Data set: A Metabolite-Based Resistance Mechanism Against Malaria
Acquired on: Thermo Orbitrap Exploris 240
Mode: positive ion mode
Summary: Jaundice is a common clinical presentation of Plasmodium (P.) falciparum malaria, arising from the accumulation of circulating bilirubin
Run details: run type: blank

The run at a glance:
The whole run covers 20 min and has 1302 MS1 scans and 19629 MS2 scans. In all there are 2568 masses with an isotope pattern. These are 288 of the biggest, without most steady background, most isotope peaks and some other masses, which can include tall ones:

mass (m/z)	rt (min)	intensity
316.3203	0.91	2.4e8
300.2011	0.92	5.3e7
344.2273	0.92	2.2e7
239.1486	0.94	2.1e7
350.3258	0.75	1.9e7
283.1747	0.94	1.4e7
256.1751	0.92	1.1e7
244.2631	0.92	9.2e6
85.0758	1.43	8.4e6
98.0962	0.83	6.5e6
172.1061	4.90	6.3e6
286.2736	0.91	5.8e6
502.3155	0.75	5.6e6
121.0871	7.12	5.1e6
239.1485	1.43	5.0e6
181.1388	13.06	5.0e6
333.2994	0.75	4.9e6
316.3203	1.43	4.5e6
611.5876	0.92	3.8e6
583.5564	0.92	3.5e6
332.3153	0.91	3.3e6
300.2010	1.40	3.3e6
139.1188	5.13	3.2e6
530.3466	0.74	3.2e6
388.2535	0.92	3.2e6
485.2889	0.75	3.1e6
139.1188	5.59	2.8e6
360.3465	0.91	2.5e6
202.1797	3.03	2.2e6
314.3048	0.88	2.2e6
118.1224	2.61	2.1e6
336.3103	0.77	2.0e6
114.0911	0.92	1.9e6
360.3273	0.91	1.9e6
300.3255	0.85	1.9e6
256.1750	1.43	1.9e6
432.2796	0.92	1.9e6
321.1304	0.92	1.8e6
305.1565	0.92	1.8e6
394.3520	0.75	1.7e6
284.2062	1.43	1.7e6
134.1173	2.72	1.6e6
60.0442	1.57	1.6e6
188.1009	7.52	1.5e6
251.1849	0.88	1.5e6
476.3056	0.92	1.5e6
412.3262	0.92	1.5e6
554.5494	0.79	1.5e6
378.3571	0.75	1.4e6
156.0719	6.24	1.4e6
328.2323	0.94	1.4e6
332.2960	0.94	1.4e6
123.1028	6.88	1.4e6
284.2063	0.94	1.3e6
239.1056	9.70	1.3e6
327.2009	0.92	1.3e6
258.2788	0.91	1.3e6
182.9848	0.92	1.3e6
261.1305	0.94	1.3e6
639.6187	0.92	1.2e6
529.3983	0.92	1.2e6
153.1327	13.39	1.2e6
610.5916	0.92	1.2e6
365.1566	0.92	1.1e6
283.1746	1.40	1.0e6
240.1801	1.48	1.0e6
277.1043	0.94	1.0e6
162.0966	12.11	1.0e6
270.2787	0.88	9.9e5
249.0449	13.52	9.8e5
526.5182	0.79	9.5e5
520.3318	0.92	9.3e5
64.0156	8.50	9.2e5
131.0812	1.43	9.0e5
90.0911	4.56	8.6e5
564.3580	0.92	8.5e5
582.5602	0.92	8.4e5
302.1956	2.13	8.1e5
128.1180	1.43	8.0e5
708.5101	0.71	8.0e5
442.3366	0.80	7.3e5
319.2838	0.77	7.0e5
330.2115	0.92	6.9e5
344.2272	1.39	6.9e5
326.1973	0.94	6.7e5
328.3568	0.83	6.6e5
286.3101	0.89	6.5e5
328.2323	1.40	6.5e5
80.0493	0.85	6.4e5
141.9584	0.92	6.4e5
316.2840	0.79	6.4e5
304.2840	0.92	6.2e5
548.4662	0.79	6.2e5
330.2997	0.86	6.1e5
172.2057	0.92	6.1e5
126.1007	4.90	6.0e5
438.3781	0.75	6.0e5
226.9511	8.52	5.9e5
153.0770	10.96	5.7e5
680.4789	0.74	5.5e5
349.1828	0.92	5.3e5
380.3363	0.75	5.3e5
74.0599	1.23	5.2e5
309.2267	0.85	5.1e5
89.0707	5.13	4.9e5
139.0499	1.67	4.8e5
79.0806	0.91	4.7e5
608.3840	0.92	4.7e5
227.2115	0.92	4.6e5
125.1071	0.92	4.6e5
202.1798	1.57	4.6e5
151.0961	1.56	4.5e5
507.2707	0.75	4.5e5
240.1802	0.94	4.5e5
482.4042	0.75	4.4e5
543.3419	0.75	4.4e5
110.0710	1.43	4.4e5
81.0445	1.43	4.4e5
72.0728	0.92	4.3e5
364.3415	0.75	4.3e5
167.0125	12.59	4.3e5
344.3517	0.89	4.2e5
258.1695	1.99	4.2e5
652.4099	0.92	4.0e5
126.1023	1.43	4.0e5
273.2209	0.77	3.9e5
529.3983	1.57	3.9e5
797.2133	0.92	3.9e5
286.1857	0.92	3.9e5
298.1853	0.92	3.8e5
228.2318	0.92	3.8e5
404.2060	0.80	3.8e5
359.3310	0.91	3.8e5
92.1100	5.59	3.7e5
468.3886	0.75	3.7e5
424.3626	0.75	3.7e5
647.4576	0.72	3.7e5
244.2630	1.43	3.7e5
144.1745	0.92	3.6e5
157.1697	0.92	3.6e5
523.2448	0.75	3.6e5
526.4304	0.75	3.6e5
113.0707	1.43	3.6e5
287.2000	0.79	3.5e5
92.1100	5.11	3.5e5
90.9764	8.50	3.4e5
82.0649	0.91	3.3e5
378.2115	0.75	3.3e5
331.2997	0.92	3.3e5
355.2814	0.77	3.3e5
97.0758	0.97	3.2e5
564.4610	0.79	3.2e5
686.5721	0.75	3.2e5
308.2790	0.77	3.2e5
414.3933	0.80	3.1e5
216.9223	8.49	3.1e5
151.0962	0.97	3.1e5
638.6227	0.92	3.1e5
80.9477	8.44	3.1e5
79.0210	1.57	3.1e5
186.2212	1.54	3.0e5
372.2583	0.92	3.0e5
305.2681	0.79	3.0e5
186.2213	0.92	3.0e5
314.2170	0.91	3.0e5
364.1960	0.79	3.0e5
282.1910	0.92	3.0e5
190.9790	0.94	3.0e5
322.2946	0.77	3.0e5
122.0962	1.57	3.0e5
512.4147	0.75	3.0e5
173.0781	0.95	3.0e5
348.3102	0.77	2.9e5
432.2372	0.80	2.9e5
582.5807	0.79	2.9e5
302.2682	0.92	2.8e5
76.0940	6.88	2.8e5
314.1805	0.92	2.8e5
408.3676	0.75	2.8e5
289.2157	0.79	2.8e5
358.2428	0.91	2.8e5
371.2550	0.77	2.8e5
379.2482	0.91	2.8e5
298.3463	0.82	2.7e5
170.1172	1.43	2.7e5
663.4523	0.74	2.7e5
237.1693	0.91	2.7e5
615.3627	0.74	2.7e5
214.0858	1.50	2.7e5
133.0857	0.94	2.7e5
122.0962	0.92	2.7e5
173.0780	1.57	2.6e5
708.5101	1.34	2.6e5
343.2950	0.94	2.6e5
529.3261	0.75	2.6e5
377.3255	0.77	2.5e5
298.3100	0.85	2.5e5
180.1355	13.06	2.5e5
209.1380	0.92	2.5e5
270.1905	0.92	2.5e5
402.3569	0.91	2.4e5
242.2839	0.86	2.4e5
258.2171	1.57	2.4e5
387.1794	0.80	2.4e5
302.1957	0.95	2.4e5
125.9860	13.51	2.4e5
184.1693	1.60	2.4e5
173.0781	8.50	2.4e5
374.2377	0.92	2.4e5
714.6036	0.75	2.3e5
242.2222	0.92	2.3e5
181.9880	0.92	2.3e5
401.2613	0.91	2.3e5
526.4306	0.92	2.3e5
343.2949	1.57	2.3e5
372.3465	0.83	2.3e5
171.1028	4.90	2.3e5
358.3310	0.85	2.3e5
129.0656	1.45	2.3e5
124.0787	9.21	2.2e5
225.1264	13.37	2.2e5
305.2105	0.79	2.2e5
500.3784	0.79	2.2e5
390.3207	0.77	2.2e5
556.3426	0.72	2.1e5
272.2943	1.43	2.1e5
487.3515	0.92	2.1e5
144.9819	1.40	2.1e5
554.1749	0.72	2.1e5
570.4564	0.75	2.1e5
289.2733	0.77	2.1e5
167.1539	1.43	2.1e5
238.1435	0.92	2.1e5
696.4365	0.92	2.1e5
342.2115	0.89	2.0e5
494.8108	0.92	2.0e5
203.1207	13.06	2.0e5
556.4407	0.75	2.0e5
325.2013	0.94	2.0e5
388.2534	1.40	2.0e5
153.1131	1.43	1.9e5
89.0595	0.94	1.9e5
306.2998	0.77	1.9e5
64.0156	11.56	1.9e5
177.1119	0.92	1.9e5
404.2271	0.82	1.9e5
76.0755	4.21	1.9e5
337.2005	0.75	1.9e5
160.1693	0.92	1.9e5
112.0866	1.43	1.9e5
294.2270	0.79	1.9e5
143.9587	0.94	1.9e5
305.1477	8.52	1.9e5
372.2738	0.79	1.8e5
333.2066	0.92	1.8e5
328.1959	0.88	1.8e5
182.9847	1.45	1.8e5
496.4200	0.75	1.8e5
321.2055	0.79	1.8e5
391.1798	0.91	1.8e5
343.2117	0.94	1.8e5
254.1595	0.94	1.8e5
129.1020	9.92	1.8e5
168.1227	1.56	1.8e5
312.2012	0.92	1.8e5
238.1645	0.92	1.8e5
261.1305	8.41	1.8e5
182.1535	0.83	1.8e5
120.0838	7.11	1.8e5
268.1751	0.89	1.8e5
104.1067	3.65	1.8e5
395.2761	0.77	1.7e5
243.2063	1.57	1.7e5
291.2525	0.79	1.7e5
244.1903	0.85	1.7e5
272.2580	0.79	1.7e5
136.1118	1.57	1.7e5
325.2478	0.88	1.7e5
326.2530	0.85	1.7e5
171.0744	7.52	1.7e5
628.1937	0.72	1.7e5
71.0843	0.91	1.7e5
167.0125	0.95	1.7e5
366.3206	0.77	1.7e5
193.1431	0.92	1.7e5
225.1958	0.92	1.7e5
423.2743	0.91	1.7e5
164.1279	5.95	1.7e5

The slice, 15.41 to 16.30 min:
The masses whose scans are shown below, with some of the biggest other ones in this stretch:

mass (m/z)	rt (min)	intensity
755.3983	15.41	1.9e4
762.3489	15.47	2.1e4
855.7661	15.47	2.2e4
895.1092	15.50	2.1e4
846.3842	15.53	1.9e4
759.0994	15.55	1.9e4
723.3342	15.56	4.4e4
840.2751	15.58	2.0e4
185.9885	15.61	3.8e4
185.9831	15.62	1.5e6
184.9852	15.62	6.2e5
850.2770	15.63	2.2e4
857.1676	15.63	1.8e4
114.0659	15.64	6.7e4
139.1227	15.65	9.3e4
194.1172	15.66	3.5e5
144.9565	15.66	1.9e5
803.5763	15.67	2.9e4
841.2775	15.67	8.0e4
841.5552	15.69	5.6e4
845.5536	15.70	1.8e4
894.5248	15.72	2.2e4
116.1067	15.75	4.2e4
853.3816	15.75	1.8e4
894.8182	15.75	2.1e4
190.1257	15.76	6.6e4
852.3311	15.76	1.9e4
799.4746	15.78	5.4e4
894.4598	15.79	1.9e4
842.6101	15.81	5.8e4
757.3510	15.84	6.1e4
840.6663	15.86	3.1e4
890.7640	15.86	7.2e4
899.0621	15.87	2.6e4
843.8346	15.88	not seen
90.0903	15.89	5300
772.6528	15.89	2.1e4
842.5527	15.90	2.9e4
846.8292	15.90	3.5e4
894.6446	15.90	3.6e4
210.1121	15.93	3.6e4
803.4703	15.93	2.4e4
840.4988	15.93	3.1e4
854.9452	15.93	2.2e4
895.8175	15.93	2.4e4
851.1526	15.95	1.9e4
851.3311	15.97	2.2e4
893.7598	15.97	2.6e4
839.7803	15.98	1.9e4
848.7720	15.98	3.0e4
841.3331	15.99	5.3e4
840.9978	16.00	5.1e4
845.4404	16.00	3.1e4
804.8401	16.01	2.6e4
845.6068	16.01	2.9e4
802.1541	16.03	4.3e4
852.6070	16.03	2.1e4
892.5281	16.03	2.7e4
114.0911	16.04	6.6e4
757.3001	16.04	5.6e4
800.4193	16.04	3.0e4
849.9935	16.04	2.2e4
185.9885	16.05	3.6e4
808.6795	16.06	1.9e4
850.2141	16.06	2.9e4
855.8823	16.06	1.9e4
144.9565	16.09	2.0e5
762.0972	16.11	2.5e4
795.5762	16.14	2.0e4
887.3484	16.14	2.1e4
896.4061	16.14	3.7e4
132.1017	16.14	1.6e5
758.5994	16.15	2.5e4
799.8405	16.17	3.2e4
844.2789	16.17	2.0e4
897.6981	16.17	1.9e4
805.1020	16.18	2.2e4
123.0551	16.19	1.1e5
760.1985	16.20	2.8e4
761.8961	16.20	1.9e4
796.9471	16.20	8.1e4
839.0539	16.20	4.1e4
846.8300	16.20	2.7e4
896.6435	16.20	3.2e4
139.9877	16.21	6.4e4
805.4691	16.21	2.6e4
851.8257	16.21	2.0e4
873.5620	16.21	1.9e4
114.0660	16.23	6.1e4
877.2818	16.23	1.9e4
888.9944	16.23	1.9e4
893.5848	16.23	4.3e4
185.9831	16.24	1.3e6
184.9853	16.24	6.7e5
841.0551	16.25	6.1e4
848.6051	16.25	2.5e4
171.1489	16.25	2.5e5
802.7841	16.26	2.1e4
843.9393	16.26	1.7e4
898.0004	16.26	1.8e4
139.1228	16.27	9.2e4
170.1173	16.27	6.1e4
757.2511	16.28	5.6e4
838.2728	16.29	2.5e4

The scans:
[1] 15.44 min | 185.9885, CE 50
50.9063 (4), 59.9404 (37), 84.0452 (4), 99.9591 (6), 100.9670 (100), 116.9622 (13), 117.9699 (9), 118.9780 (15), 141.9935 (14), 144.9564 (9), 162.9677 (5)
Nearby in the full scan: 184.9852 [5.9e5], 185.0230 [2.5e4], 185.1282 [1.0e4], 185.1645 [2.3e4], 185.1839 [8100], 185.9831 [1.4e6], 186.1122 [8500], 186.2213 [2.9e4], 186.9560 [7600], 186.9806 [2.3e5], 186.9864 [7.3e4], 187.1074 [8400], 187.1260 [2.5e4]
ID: Reads as inorganic or metal-containing ion. The spectrum may be mixed.

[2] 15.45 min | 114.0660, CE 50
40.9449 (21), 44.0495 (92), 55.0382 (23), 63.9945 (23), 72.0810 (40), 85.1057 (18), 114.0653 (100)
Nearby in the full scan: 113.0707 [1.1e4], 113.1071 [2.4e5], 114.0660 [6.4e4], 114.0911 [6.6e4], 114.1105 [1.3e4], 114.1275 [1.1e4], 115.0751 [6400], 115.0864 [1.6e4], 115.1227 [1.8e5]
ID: Tentative composition C4H8N3O+. The spectrum may be mixed.

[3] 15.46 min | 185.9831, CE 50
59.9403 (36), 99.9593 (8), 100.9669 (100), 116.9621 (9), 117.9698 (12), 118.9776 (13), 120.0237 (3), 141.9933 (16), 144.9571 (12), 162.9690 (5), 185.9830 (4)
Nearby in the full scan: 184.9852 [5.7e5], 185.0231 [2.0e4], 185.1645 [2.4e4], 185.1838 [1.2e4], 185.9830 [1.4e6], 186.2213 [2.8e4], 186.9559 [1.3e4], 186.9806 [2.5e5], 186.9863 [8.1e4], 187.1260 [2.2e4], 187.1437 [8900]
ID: Reads as inorganic or metal-containing ion.

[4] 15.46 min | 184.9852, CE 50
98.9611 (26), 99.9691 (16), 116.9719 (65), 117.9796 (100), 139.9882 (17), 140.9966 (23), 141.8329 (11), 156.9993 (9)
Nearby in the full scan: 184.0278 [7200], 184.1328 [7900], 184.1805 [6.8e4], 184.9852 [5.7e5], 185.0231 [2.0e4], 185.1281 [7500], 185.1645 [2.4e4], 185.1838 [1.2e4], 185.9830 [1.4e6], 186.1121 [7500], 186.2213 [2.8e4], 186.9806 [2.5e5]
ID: Reads as inorganic or metal-containing ion.

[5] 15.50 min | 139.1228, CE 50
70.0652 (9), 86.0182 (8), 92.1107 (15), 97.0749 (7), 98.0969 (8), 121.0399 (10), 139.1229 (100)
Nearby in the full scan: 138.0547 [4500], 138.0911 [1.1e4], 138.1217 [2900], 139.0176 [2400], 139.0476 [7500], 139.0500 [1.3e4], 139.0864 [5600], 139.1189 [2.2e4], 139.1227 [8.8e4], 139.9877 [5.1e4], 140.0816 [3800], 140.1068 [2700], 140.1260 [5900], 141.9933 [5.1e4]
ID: Composition C8H15N2+; not identified further. A better scan would help confirm this.

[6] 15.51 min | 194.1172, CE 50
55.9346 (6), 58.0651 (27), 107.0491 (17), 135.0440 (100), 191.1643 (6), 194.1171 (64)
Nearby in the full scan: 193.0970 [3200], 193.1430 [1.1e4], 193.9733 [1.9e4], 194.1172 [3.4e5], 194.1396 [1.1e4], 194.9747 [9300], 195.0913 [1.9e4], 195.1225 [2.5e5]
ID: Precursor loses C3H9N to 135.0440.

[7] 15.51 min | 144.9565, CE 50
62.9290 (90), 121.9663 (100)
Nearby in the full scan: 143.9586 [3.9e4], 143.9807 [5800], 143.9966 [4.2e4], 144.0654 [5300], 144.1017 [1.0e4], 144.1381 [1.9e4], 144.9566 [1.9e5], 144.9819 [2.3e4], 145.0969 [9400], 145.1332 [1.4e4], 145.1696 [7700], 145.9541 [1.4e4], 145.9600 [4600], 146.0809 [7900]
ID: Reads as inorganic or metal-containing ion. A better scan would help confirm this.

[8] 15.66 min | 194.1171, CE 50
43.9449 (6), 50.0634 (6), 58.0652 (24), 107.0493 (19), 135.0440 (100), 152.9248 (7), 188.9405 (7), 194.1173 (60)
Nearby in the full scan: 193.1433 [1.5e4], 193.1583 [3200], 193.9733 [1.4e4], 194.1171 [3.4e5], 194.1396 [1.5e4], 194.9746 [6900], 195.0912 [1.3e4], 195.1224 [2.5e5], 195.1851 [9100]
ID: Precursor loses C3H9N to 135.0440.

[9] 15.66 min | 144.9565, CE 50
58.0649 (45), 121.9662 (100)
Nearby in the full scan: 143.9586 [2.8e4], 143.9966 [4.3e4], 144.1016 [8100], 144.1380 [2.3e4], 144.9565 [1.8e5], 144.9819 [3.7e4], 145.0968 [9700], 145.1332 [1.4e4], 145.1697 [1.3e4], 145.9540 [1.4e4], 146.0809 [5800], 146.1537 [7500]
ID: Reads as inorganic or metal-containing ion. A better scan would help confirm this.

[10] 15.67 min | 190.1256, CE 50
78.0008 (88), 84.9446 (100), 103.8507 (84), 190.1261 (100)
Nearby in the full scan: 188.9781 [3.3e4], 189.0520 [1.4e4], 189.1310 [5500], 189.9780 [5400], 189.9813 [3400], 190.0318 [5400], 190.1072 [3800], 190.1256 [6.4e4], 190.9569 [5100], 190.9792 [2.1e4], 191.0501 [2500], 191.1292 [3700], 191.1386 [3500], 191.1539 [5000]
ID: Composition C9H20NOS+; not identified further. A better scan would help confirm this.

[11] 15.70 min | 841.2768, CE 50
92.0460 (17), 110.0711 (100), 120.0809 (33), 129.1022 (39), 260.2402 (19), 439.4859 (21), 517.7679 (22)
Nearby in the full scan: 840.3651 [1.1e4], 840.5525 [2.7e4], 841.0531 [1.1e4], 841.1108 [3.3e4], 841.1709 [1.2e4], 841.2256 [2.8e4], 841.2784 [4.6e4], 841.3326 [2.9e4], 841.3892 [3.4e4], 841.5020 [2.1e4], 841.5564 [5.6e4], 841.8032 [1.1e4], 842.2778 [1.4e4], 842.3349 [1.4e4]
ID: No annotation. The spectrum may be mixed.

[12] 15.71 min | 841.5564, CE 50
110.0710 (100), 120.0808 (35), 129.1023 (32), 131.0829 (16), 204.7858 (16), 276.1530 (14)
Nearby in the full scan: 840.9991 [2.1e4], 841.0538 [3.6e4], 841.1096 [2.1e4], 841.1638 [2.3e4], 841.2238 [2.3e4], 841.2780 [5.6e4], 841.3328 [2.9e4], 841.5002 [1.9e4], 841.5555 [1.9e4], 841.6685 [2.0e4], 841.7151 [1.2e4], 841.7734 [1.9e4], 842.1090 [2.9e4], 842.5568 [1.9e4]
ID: No annotation. The spectrum may be mixed.

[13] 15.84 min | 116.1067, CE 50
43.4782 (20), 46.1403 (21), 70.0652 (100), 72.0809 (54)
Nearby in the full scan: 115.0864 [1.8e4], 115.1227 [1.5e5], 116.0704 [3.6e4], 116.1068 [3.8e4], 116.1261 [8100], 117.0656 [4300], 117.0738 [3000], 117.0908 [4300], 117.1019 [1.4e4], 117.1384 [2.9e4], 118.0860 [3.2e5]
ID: Composition C6H14NO+; not identified further. The spectrum may be mixed.
Peak assignments: m/z 70.0652 C4H8N+ (loss of C2H6O); m/z 72.0809 C4H10N+ (loss of C2H4O)

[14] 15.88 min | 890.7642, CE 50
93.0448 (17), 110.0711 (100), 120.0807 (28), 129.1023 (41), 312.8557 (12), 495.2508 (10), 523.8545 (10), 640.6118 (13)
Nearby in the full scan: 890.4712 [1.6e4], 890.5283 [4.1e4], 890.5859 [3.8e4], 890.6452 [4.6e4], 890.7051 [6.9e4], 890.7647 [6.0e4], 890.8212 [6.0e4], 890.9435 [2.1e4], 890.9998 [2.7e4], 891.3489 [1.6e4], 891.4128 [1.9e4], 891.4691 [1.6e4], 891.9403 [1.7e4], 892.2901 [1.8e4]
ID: Unknown. The spectrum may be mixed.

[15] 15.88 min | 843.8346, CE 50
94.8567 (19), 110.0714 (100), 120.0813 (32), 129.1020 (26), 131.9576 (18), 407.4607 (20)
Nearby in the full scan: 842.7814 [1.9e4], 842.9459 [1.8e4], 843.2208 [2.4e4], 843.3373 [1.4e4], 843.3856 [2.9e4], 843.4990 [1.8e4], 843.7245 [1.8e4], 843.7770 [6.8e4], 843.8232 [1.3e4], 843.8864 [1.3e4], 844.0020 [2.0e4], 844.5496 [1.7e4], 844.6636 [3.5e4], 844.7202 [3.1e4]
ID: Unknown.

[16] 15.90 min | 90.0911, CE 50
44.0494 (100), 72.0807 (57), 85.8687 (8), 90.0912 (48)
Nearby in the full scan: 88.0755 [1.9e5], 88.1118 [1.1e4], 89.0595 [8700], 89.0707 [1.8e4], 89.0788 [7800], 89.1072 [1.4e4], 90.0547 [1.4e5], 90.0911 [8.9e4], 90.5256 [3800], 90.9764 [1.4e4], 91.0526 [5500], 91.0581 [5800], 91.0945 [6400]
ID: Likely formula C4H11NO ([M+H]+, ion C4H12NO+). The spectrum may be mixed.
Peak assignments: m/z 44.0494 C2H6N+ (loss of C2H6O); m/z 72.0807 C4H10N+ (loss of H2O); m/z 90.0912 C4H12NO+ precursor
Structure candidates for C4H11NO [M+H]+, most likely first: Dimethylethanolamine, CN(C)CCO, p=30%; 2-(ethylamino)ethanol, CCNCCO, p=5%; not listed, p=65%

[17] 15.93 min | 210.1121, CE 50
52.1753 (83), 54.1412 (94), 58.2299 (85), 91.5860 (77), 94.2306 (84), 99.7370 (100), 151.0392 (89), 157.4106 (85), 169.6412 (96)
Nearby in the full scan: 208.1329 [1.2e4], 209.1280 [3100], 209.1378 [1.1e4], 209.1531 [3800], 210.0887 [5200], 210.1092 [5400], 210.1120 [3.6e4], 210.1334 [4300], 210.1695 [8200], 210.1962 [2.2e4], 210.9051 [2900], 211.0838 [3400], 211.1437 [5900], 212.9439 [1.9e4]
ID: Tentative composition C11H16NO3+. A better scan would help confirm this. Some main peaks are unassigned, so the spectrum may be mixed. The spectrum may be mixed.

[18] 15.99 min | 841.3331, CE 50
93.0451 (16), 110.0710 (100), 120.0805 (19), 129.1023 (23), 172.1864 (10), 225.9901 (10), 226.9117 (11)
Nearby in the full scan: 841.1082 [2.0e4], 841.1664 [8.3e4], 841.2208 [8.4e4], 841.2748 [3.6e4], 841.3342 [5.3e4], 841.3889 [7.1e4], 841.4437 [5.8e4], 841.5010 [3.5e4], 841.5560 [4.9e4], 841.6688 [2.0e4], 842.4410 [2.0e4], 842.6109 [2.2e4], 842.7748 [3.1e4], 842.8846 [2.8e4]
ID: Unknown. The spectrum may be mixed.

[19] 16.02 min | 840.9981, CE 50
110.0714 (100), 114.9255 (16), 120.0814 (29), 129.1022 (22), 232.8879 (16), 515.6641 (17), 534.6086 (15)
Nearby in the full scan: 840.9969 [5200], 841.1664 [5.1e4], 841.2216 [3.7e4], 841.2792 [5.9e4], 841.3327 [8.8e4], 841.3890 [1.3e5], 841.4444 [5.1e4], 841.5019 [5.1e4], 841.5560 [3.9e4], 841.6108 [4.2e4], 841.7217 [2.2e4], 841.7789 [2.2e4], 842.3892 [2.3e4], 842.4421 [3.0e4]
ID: Unknown. The spectrum may be mixed.

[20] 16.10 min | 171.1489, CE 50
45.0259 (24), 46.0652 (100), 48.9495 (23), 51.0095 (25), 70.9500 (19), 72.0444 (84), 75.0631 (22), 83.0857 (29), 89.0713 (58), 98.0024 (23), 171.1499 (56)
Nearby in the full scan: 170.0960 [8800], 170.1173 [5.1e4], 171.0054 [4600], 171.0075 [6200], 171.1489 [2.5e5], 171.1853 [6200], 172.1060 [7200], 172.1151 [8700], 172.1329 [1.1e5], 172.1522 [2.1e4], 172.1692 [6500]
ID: [M+H]+ of C9H18N2O, probably 3-Cyclohexyl-1,1-dimethylurea, CN(C)C(=O)NC1CCCCC1. Likely class: Organic carbonic acids and derivatives.
Peak assignments: m/z 46.0652 C2H8N+ (loss of C7H11NO); m/z 51.0095 C3HN+•; m/z 72.0444 C3H6NO+ (loss of C6H13N); m/z 83.0857 C6H11+ (loss of C3H8N2O); m/z 89.0713 C3H9N2O+ (loss of C6H10); m/z 171.1499 C9H19N2O+ precursor
Structure candidates for C9H18N2O [M+H]+, most likely first: 3-Cyclohexyl-1,1-dimethylurea, CN(C)C(=O)NC1CCCCC1, p=87%; not listed, p=13%

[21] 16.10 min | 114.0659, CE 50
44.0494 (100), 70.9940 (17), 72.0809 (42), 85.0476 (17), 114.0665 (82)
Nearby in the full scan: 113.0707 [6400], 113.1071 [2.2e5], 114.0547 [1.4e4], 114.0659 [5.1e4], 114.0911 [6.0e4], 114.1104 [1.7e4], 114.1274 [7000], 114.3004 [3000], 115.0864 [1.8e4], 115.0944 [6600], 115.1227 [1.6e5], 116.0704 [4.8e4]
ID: Likely formula C4H7N3O ([M+H]+, ion C4H8N3O+). The spectrum may be mixed.
Peak assignments: m/z 44.0494 C2H6N+ (loss of C2H2N2O); m/z 114.0665 C4H8N3O+ precursor
Structure candidates for C4H7N3O [M+H]+, most likely first: Creatinine, CN1CC(=O)NC1=N, p=26%; not listed, p=74%

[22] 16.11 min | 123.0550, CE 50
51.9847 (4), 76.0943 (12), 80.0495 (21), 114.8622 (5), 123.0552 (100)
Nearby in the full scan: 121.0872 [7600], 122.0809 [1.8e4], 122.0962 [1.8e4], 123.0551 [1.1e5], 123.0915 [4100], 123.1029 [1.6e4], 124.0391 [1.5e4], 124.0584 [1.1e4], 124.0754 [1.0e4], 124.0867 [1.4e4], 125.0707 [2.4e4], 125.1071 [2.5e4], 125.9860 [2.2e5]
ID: Likely formula C6H6N2O ([M+H]+, ion C6H7N2O+).
Peak assignments: m/z 80.0495 C5H6N+ (loss of HNCO); m/z 123.0552 C6H7N2O+ precursor
Structure candidates for C6H6N2O [M+H]+, most likely first: Nicotinamide, NC(=O)c1cccnc1, p=32%; Isonicotinamide, NC(=O)c1ccncc1, p=11%; 4H-pyrrolo[1,2-e][1,2,5]oxadiazine, C1=NOc2cccn2C1, p=7%; not listed, p=50%

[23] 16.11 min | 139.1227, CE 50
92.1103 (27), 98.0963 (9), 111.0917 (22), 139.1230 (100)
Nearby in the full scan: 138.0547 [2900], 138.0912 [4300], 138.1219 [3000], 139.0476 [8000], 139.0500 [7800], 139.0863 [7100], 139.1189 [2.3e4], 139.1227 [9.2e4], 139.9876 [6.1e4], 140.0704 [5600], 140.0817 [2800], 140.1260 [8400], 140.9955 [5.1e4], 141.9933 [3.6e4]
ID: Composition C8H15N2+; not identified further.
Peak assignments: m/z 98.0963 C6H12N+ (loss of C2H3N); m/z 111.0917 C6H11N2+ (loss of C2H4); m/z 139.1230 C8H15N2+ precursor

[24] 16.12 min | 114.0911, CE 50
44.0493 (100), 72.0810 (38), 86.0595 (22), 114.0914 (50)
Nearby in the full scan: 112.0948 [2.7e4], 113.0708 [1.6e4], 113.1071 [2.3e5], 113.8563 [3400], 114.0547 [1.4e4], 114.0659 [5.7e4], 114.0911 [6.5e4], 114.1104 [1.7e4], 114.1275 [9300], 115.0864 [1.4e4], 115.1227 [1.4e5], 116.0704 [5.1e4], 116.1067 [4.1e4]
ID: Likely formula C6H11NO ([M+H]+, ion C6H12NO+). The spectrum may be mixed.
Peak assignments: m/z 44.0493 C2H6N+ (loss of C4H6O); m/z 72.0810 C4H10N+ (loss of C2H2O); m/z 86.0595 C4H8NO+ (loss of C2H4); m/z 114.0914 C6H12NO+ precursor
Structure candidates, most likely first: N-acetylpyrrolidine, CC(=O)N1CCCC1 as [M+H]+, p=7%; N-ethyl-N-(2-hydroxyethyl)acetamide, CCN(CCO)C(C)=O as [M+H-H2O]+ (in silico), p=5%; 1-(2,3-dimethylaziridin-1-yl)ethanone, CC(=O)N1C(C)C1C as [M+H]+, p=4%; not listed, p=84%

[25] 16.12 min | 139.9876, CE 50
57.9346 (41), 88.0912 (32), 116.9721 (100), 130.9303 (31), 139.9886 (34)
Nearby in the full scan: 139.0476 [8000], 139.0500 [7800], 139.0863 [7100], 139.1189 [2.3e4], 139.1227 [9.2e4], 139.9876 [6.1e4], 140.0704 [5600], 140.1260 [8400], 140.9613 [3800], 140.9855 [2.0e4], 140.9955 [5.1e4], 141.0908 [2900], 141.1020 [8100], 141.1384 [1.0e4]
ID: Reads as inorganic or metal-containing ion.

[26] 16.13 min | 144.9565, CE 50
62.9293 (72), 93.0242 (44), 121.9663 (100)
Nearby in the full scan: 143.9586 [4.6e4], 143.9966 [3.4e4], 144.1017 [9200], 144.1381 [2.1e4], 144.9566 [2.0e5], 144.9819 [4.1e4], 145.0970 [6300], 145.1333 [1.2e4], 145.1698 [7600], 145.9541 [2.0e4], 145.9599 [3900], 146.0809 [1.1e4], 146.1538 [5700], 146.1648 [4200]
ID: Reads as inorganic or metal-containing ion.

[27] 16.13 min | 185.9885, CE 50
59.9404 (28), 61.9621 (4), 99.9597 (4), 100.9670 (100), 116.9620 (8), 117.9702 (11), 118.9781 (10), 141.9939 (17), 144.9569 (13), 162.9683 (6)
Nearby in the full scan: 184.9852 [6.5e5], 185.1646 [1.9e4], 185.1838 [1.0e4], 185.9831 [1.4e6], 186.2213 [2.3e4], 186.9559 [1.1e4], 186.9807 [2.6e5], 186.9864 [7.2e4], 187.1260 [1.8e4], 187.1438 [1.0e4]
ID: Reads as inorganic or metal-containing ion. The spectrum may be mixed.

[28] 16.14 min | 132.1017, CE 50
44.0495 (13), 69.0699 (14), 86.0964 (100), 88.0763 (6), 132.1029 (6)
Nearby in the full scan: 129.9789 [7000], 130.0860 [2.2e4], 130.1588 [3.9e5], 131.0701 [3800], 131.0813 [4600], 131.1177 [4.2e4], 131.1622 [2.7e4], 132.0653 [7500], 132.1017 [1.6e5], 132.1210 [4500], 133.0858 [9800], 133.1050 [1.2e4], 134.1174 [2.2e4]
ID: Likely Leucine, CC(C)CC(N)C(=O)O or a close isomer (C6H13NO2, [M+H]+). Likely class: Carboxylic acids and derivatives.
Peak assignments: m/z 44.0495 C2H6N+ (loss of C4H8O2); m/z 69.0699 C5H9+ (loss of CH5NO2); m/z 86.0964 C5H12N+ (loss of CH2O2); m/z 88.0763 C4H10NO+ (loss of C2H4O); m/z 132.1029 C6H14NO2+ precursor

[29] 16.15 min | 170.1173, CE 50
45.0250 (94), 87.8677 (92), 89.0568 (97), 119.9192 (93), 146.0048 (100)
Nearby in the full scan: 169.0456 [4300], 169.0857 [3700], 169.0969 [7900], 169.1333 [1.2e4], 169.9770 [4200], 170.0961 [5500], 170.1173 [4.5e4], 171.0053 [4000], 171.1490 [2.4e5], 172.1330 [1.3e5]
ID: Tentative composition C9H16NO2+. Some main peaks are unassigned, so the spectrum may be mixed.

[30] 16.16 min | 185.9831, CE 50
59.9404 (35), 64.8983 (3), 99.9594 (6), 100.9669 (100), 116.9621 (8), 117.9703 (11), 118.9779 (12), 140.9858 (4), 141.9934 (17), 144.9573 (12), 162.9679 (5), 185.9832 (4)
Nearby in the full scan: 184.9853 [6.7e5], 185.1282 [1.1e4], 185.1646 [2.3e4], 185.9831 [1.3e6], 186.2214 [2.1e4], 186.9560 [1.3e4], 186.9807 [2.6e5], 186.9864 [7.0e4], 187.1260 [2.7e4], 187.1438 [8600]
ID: Reads as inorganic or metal-containing ion.

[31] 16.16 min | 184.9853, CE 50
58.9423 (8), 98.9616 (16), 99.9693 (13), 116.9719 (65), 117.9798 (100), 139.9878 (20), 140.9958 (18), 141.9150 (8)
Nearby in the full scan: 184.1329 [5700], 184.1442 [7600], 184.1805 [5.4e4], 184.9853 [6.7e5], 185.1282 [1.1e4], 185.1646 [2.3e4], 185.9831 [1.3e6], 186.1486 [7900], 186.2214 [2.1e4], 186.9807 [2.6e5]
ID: Reads as inorganic or metal-containing ion.

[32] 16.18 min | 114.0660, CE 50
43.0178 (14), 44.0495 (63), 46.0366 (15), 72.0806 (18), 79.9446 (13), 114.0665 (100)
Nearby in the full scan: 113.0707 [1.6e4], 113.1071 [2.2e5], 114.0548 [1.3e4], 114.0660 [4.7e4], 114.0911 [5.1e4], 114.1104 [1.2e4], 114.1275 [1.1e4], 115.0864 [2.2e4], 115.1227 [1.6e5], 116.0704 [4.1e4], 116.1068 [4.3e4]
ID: Unknown. The spectrum may be mixed.

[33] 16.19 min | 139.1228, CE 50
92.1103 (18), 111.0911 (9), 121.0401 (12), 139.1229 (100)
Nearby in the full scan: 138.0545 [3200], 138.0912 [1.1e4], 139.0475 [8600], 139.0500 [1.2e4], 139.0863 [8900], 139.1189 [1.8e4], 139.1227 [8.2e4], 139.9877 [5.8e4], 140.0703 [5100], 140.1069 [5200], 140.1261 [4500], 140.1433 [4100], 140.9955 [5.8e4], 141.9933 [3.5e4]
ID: Composition C8H15N2+; not identified further. A better scan would help confirm this.

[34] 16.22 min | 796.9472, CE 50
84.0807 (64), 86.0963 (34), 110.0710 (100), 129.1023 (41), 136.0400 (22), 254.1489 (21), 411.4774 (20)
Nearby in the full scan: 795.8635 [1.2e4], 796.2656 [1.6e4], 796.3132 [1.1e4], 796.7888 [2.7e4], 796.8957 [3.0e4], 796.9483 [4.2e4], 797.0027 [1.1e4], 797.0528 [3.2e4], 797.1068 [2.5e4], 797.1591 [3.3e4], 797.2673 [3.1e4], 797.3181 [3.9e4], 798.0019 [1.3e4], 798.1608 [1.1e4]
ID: Unknown. The spectrum may be mixed.

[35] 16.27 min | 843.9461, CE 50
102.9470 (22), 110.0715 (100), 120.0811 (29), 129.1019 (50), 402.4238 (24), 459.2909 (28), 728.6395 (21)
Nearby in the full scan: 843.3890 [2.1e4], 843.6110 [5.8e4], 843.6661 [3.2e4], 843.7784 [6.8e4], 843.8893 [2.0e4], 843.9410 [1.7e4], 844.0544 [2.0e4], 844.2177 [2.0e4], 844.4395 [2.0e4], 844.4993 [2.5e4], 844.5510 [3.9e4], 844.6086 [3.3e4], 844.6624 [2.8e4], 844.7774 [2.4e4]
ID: Unknown. The spectrum may be mixed.

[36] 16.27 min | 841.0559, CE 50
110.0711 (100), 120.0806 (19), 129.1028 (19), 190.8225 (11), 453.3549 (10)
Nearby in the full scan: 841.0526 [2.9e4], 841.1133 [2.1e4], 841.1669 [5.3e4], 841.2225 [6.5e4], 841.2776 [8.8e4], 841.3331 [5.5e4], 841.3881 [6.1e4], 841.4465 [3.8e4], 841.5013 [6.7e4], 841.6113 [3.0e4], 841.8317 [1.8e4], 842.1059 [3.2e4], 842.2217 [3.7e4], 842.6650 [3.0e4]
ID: Unknown. The spectrum may be mixed.

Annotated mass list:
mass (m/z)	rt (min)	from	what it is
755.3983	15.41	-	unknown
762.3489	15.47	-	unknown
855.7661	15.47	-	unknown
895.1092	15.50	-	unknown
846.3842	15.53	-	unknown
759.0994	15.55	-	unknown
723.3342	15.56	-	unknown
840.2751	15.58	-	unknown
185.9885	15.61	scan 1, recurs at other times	probably an inorganic or metal-containing ion (perhaps background, or a peak's tail)
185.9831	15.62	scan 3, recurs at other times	probably an inorganic or metal-containing ion (perhaps background, or a peak's tail)
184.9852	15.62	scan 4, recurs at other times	probably an inorganic or metal-containing ion (perhaps background, or a peak's tail)
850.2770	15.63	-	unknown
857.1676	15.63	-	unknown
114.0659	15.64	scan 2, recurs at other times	tentatively C4H8N3O+ (the spectrum may be mixed) (perhaps background, or a peak's tail)
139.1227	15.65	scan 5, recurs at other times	probably C8H15N2+ (perhaps background, or a peak's tail)
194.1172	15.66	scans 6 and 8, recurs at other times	unknown (perhaps background, or a peak's tail)
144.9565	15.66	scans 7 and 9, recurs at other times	probably an inorganic or metal-containing ion (perhaps background, or a peak's tail)
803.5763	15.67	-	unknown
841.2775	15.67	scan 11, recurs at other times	unknown (perhaps background, or a peak's tail)
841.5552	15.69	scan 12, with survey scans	probably an isotope peak of 841.0533
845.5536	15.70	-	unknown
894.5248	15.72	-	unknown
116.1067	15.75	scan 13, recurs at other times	C6H14NO+ (the spectrum may be mixed) (perhaps background, or a peak's tail)
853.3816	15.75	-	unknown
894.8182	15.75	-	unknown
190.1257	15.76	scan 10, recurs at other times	probably C9H20NOS+ (perhaps background, or a peak's tail)
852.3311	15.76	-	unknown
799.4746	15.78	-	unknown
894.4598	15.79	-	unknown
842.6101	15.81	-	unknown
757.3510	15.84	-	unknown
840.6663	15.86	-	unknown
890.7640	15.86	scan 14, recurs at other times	unknown (perhaps background, or a peak's tail)
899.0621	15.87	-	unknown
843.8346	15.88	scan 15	unknown
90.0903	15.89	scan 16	probably C4H11NO [M+H]+ (the spectrum may be mixed)
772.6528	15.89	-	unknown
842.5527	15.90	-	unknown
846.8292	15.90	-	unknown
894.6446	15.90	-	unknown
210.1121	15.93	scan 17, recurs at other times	tentatively C11H16NO3+ (the spectrum may be mixed) (perhaps background, or a peak's tail)
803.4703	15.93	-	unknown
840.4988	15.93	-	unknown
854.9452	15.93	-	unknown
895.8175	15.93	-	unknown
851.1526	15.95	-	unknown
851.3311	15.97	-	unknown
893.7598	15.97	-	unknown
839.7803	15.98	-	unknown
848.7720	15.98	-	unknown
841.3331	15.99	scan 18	unknown
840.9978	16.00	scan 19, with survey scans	probably an isotope peak of 840.4988
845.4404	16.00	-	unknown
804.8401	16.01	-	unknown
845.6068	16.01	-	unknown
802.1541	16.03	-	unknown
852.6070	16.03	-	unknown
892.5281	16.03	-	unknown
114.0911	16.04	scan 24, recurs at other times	probably C6H11NO [M+H]+ (the spectrum may be mixed) (perhaps background, or a peak's tail)
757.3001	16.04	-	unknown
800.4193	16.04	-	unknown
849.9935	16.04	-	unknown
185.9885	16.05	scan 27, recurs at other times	probably an inorganic or metal-containing ion (perhaps background, or a peak's tail)
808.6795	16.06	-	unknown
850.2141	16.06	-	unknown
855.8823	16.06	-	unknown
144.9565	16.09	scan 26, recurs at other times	probably an inorganic or metal-containing ion (perhaps background, or a peak's tail)
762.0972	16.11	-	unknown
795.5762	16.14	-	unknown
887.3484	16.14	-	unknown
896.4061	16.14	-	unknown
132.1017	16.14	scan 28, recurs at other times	likely Leucine or an isomer, C6H13NO2 [M+H]+ (perhaps background, or a peak's tail)
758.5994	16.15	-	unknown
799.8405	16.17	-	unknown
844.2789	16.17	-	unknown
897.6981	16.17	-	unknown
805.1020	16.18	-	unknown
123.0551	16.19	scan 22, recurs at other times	probably C6H6N2O [M+H]+ (perhaps background, or a peak's tail)
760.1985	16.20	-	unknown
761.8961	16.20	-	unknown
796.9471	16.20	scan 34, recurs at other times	unknown (perhaps background, or a peak's tail)
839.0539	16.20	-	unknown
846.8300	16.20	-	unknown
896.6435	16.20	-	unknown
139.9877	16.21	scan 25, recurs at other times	probably an inorganic or metal-containing ion (perhaps background, or a peak's tail)
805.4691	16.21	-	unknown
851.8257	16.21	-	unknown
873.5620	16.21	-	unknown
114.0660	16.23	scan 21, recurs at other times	probably C4H7N3O [M+H]+ (the spectrum may be mixed) (perhaps background, or a peak's tail)
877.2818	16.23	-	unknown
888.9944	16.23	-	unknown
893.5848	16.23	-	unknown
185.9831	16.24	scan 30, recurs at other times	probably an inorganic or metal-containing ion (perhaps background, or a peak's tail)
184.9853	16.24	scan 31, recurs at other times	probably an inorganic or metal-containing ion (perhaps background, or a peak's tail)
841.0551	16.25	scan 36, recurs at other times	unknown (perhaps background, or a peak's tail)
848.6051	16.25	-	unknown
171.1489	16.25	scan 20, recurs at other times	likely 3-Cyclohexyl-1,1-dimethylurea, C9H18N2O [M+H]+ (perhaps background, or a peak's tail)
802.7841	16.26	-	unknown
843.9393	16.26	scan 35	unknown
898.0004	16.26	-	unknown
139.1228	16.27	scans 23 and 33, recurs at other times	C8H15N2+ (perhaps background, or a peak's tail)
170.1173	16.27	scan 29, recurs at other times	tentatively C9H16NO2+ (the spectrum may be mixed) (perhaps background, or a peak's tail)
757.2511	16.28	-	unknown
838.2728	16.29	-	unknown